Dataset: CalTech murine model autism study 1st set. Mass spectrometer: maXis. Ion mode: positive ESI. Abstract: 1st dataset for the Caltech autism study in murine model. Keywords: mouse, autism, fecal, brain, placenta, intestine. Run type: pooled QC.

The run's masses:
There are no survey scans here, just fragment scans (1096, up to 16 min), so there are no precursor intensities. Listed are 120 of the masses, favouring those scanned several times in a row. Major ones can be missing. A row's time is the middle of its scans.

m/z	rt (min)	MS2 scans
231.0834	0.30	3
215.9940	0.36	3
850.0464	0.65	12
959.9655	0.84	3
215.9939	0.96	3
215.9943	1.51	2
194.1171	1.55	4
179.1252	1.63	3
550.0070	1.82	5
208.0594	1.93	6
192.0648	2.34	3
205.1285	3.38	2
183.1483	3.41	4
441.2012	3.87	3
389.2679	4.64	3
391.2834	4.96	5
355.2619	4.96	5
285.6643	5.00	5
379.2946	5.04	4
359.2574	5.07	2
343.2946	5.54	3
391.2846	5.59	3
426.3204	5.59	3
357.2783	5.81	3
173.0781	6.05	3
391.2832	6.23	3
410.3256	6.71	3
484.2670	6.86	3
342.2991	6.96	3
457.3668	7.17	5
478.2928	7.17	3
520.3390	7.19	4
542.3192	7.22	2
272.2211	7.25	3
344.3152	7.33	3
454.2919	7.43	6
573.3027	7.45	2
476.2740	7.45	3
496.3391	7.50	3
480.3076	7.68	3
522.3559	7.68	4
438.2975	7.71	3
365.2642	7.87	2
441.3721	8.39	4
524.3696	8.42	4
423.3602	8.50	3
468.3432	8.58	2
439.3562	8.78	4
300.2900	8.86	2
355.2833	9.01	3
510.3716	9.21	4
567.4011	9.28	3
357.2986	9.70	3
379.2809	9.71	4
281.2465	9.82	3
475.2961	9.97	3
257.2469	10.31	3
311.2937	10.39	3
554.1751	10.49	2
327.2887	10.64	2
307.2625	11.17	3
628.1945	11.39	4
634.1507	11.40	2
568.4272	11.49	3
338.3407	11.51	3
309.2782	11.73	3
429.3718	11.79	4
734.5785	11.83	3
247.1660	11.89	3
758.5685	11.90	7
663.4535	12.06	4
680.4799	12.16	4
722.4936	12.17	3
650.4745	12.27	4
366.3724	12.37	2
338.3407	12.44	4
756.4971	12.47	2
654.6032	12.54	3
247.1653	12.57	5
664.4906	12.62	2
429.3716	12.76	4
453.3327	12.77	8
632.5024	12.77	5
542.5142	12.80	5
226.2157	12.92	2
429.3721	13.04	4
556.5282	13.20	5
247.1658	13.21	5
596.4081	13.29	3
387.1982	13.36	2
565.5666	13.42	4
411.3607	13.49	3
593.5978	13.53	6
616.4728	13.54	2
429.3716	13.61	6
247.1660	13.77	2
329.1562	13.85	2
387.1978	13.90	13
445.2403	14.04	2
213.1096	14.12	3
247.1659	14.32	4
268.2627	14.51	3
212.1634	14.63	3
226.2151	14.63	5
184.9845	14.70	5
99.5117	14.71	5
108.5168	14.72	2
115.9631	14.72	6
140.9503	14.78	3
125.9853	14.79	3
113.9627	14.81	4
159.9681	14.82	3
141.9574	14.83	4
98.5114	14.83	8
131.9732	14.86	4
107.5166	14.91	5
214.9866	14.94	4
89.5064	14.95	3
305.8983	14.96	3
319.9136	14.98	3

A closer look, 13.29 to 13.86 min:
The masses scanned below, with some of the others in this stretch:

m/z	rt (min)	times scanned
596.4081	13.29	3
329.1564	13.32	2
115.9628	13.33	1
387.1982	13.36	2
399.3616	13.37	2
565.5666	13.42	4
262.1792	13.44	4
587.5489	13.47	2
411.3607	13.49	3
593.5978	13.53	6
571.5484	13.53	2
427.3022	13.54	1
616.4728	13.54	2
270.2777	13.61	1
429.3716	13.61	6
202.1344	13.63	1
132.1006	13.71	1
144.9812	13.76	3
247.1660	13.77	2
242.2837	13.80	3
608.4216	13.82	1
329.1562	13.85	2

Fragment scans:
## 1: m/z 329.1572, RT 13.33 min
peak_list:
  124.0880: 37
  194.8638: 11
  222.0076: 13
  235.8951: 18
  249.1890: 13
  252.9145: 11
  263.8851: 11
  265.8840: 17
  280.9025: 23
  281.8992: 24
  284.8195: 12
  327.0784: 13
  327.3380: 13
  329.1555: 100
Losses from the precursor: HPO3 to 249.1890.

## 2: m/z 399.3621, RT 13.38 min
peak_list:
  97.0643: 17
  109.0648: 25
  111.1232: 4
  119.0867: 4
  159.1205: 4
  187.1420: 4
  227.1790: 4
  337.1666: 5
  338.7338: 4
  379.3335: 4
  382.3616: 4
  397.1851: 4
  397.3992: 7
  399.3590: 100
Likely formula C28H46O ([M+H]+, ion C28H47O+).

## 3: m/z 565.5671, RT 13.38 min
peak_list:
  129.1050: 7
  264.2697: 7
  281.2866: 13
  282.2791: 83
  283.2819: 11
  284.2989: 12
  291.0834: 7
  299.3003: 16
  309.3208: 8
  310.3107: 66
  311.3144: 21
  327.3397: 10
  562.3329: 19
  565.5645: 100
Tentative composition C36H73N2O2+.
Peak formulas, by exact mass:
  282.2791 = C18H36NO+
  310.3107 = C20H40NO+
  565.5645 = precursor
Possible structures for C36H72N2O2 [M+H]+ (probability):
  N-[2-(hexadecanoylamino)ethyl]octadecanamide, CCCCCCCCCCCCCCCCCC(=O)NCCNC(=O)CCCCCCCCCCCCCCC, p=20%
  N-[4-(hexadecanoylamino)butyl]hexadecanamide, CCCCCCCCCCCCCCCC(=O)NCCCCNC(=O)CCCCCCCCCCCCCCC, p=10%
  other, p=70%

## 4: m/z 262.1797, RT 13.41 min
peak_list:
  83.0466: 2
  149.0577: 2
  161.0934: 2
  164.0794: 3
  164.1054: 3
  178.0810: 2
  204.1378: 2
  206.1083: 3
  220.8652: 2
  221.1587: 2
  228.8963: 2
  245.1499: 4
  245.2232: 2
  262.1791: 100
Tentative composition C16H24NO2+.

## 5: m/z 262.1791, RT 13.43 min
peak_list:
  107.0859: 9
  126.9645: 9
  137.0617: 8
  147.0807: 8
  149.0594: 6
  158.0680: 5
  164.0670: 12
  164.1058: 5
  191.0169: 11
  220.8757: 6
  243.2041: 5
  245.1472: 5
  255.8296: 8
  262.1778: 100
Tentative composition C16H24NO2+. A better scan would help confirm this.

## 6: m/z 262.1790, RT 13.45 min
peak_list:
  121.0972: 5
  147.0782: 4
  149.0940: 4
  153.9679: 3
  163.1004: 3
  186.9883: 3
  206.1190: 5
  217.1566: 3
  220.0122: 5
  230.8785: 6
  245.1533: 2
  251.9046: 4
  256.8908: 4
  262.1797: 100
Tentative composition C16H24NO2+. A better scan would help confirm this.

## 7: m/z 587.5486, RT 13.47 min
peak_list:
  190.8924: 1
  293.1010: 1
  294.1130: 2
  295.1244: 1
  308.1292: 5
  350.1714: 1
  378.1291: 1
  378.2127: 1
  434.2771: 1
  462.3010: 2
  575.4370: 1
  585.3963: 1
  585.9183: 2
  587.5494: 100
Composition C36H72N2NaO2+; not identified further. Another ion of the same compound would help confirm this.

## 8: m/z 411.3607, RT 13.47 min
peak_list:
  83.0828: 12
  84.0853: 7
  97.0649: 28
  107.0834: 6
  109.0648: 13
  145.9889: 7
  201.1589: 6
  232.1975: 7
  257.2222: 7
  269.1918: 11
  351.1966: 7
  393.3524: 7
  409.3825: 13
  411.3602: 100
Tentative composition C29H47O+.

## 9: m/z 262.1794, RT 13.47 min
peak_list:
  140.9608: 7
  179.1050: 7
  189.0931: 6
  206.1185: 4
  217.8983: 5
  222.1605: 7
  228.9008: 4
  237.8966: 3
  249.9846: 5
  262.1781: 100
Tentative composition C16H24NO2+.

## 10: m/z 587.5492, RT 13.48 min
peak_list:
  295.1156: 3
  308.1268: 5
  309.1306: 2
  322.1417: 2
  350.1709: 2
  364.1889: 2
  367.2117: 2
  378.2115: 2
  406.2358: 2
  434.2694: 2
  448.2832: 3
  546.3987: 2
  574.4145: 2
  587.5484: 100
Composition C36H72N2NaO2+; not identified further. Another ion of the same compound would help confirm this.

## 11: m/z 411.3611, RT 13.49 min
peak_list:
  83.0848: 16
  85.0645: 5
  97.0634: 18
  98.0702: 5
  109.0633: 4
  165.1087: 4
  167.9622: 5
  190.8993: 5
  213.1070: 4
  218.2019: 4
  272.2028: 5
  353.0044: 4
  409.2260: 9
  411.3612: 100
No annotation.

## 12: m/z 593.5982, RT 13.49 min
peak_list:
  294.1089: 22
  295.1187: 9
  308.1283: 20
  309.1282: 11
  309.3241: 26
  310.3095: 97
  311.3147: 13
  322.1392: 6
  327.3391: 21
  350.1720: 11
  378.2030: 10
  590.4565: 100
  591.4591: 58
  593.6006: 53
Likely formula C38H76N2O2 ([M+H]+, ion C38H77N2O2+).

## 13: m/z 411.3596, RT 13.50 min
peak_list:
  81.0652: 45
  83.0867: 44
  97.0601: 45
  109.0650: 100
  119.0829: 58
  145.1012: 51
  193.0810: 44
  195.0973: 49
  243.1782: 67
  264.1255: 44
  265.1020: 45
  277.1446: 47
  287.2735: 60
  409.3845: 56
Not annotated.

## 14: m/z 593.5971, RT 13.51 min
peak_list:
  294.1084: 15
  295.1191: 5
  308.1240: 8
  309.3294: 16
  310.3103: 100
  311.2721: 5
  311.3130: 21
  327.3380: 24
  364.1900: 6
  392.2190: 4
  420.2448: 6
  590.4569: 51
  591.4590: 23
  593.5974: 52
Likely formula C38H76N2O2 ([M+H]+, ion C38H77N2O2+).

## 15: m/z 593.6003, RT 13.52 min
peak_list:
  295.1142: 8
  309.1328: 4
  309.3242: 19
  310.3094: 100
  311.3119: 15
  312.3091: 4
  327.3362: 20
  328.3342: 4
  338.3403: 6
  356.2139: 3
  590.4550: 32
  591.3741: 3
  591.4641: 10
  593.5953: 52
Tentative composition C38H77N2O2+.
Peak formulas, by exact mass:
  309.3242 = C20H41N2+
  310.3094 = C20H40NO+
  327.3362 = C20H43N2O+
  338.3403 = C22H44NO+
  593.5953 = precursor
Possible structures for C38H76N2O2 [M+H]+ (probability):
  CCCCCCCCCCCCCCCCCC(=O)NCCNC(=O)CCCCCCCCCCCCCCCCC, p=43%
  other, p=57%

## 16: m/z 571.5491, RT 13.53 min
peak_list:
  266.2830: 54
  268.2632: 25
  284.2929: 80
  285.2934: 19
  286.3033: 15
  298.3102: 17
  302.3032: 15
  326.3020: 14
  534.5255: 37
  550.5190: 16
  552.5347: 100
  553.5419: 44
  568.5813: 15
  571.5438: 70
Not annotated.

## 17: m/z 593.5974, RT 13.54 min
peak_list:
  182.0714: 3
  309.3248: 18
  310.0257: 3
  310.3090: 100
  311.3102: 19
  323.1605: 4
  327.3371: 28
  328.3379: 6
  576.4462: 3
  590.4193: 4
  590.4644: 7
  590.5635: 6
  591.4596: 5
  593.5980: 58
[M+H]+ of C38H76N2O2; probably CCCCCCCCCCCCCCCCCC(=O)NCCNC(=O)CCCCCCCCCCCCCCCCC or a near isomer.
Peak formulas, by exact mass:
  309.3248 = C20H41N2+
  310.3090 = C20H40NO+
  327.3371 = C20H43N2O+
  593.5980 = precursor

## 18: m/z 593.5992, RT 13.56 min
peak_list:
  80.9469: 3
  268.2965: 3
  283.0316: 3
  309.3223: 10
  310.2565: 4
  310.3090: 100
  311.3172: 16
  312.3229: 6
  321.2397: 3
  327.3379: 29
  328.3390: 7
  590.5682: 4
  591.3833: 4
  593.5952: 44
Likely formula C38H76N2O2 ([M+H]+, ion C38H77N2O2+). A better scan would help confirm this.
Peak formulas, by exact mass:
  310.3090 = C20H40NO+
  327.3379 = C20H43N2O+
  593.5952 = precursor
Possible structures for C38H76N2O2 [M+H]+ (probability):
  CCCCCCCCCCCCCCCCCC(=O)NCCNC(=O)CCCCCCCCCCCCCCCCC, p=35%
  CC(C)CCCCCCCCCCCCCCC(=O)NCCNC(=O)CCCCCCCCCCCCCCC(C)C, p=7%
  other, p=58%

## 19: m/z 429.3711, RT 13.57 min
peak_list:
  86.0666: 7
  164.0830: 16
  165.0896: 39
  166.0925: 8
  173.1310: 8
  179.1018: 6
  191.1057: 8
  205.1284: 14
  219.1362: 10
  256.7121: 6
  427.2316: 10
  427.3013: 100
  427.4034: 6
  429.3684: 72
Composition C29H49O2+; not identified further. A better scan would help confirm this.

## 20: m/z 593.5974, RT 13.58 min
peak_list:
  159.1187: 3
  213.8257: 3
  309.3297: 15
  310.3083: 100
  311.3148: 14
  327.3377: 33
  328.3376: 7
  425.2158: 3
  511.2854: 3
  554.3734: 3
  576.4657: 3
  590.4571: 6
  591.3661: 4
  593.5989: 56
Likely formula C38H76N2O2 ([M+H]+, ion C38H77N2O2+). A better scan would help confirm this.
Peak formulas, by exact mass:
  310.3083 = C20H40NO+
  327.3377 = C20H43N2O+
  593.5989 = precursor
Possible structures for C38H76N2O2 [M+H]+ (probability):
  CCCCCCCCCCCCCCCCCC(=O)NCCNC(=O)CCCCCCCCCCCCCCCCC, p=35%
  CC(C)CCCCCCCCCCCCCCC(=O)NCCNC(=O)CCCCCCCCCCCCCCC(C)C, p=7%
  other, p=58%

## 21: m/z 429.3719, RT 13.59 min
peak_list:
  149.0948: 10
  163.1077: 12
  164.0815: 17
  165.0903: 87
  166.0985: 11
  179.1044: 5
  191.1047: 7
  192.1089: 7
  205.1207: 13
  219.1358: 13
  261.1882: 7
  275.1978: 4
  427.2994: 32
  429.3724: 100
Likely formula C29H48O2 ([M+H]+, ion C29H49O2+).
Peak formulas, by exact mass:
  149.0948 = C10H13O+
  164.0815 = C10H12O2+•
  165.0903 = C10H13O2+
  166.0985 = C10H14O2+•
  191.1047 = C12H15O2+
  205.1207 = C13H17O2+
  219.1358 = C14H19O2+
  275.1978 = C18H27O2+
  429.3724 = precursor
Possible structures for C29H48O2 [M+H]+ (probability):
  Cc1c(C)c2c(c(C)c1O)CCC(C)(C=CCC(C)CCCC(C)CCCC(C)C)O2, p=25%
  Cc1c(C)c2c(c(C)c1O)CCC(C)(CCCC(C)CCCC(C)CCC1CC1C)O2, p=4%
  C=C(C)C(CCC(C)CCCC(C)C)CCC1(C)CCc2c(C)c(O)c(C)c(C)c2O1, p=3%
  other, p=68%

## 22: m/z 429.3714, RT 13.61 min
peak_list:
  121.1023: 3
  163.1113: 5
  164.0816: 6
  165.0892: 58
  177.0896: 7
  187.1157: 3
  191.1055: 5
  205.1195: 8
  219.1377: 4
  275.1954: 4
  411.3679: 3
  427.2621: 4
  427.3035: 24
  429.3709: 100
Composition C29H49O2+; not identified further. Class: Prenol lipids. A better scan would help confirm this.
Peak formulas, by exact mass:
  163.1113 = C11H15O+
  165.0892 = C10H13O2+
  177.0896 = C11H13O2+
  191.1055 = C12H15O2+
  219.1377 = C14H19O2+
  429.3709 = precursor

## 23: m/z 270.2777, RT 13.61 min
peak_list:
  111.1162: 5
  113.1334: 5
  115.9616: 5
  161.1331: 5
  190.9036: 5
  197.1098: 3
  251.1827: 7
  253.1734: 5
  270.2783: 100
Tentative composition C17H36NO+. A better scan would help confirm this.

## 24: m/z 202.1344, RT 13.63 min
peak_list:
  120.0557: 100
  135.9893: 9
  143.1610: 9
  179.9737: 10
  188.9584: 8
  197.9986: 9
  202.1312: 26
Tentative composition C11H21ClN+. A better scan would help confirm this. Some main peaks are unassigned, so the spectrum may be mixed.

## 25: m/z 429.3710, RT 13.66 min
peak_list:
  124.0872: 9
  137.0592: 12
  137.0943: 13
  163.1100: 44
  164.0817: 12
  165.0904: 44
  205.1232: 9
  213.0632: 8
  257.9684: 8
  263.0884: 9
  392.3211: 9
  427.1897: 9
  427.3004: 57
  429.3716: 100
Composition C29H49O2+; not identified further.

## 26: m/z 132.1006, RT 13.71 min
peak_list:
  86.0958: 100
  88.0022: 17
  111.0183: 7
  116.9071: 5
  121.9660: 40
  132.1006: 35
Likely formula C6H13NO2 ([M+H]+, ion C6H14NO2+).
Peak formulas, by exact mass:
  86.0958 = C5H12N+ (loss of CH2O2)
  132.1006 = precursor
Possible structures for C6H13NO2 [M+H]+ (probability):
  Leucine, CC(C)CC(N)C(=O)O, p=14%
  Isoleucine, CCC(C)C(N)C(=O)O, p=6%
  other, p=80%

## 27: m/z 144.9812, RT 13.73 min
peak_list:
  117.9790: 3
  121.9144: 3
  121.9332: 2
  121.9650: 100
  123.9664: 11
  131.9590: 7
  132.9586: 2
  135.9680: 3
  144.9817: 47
Reads as inorganic or metal-containing ion.

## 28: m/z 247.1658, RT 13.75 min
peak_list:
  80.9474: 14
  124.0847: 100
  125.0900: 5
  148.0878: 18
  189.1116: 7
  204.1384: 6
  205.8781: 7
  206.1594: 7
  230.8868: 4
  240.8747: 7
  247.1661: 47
Tentative composition C12H19N6+. A better scan would help confirm this. Some main peaks are unassigned, so the spectrum may be mixed.

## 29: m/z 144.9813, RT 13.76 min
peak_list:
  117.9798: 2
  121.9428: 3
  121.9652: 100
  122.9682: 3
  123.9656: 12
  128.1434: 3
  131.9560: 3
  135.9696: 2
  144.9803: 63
Reads as inorganic or metal-containing ion.

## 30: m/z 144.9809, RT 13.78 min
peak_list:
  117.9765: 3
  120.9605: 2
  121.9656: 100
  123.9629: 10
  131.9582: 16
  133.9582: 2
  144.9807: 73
Reads as inorganic or metal-containing ion.

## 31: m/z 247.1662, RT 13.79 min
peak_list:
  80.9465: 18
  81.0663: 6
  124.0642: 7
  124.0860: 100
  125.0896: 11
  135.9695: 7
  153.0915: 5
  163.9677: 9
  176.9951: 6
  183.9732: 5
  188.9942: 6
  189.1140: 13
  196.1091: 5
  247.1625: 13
Tentative composition C12H19N6+. A better scan would help confirm this.
Peak formulas, by exact mass:
  124.0860 = C6H10N3+
  189.1140 = C10H13N4+ (loss of C2H6N2)

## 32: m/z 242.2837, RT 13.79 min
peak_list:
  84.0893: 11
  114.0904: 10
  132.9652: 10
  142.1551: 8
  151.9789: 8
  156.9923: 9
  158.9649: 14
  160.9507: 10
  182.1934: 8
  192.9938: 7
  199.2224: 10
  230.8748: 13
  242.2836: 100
Tentative composition C16H36N+.

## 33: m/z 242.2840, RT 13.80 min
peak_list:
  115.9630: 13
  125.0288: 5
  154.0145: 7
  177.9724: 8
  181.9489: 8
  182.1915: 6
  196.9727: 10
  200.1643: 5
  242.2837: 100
Composition C16H36N+; not identified further.

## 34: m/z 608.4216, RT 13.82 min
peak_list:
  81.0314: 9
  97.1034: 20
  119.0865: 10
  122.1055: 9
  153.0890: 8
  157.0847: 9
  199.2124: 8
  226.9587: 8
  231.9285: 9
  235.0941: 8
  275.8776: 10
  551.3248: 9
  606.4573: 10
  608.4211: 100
Tentative composition C36H60NNaO3P+. Another ion of the same compound would help confirm this.

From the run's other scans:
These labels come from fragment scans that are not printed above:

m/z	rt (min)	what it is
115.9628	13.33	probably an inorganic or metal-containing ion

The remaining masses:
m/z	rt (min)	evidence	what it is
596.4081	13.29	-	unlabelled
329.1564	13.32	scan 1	unlabelled
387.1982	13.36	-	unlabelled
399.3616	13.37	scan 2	probably C28H46O [M+H]+
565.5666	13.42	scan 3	tentatively C36H73N2O2+
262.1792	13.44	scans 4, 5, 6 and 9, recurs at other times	tentatively C16H24NO2+ (perhaps background, or a peak's tail)
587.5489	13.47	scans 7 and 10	probably C36H72N2NaO2+
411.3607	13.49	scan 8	tentatively C29H47O+
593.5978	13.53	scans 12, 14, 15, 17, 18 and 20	likely CCCCCCCCCCCCCCCCCC(=O)NCCNC(=O)CCCCCCCCCCCCCCCCC or an isomer, C38H76N2O2 [M+H]+, usually a lab contaminant
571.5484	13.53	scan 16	unlabelled
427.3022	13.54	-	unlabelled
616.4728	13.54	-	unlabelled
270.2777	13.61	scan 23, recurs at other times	tentatively C17H36NO+ (perhaps background, or a peak's tail)
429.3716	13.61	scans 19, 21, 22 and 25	probably C29H48O2 [M+H]+
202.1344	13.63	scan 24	tentatively C11H21ClN+ (the spectrum may be mixed)
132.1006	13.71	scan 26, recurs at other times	probably C6H13NO2 [M+H]+ (perhaps background, or a peak's tail)
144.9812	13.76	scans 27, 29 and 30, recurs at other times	probably an inorganic or metal-containing ion (perhaps background, or a peak's tail)
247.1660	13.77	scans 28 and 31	tentatively C12H19N6+ (the spectrum may be mixed)
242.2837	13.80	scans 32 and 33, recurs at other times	tentatively C16H36N+ (perhaps background, or a peak's tail)
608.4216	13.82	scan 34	tentatively C36H60NNaO3P+
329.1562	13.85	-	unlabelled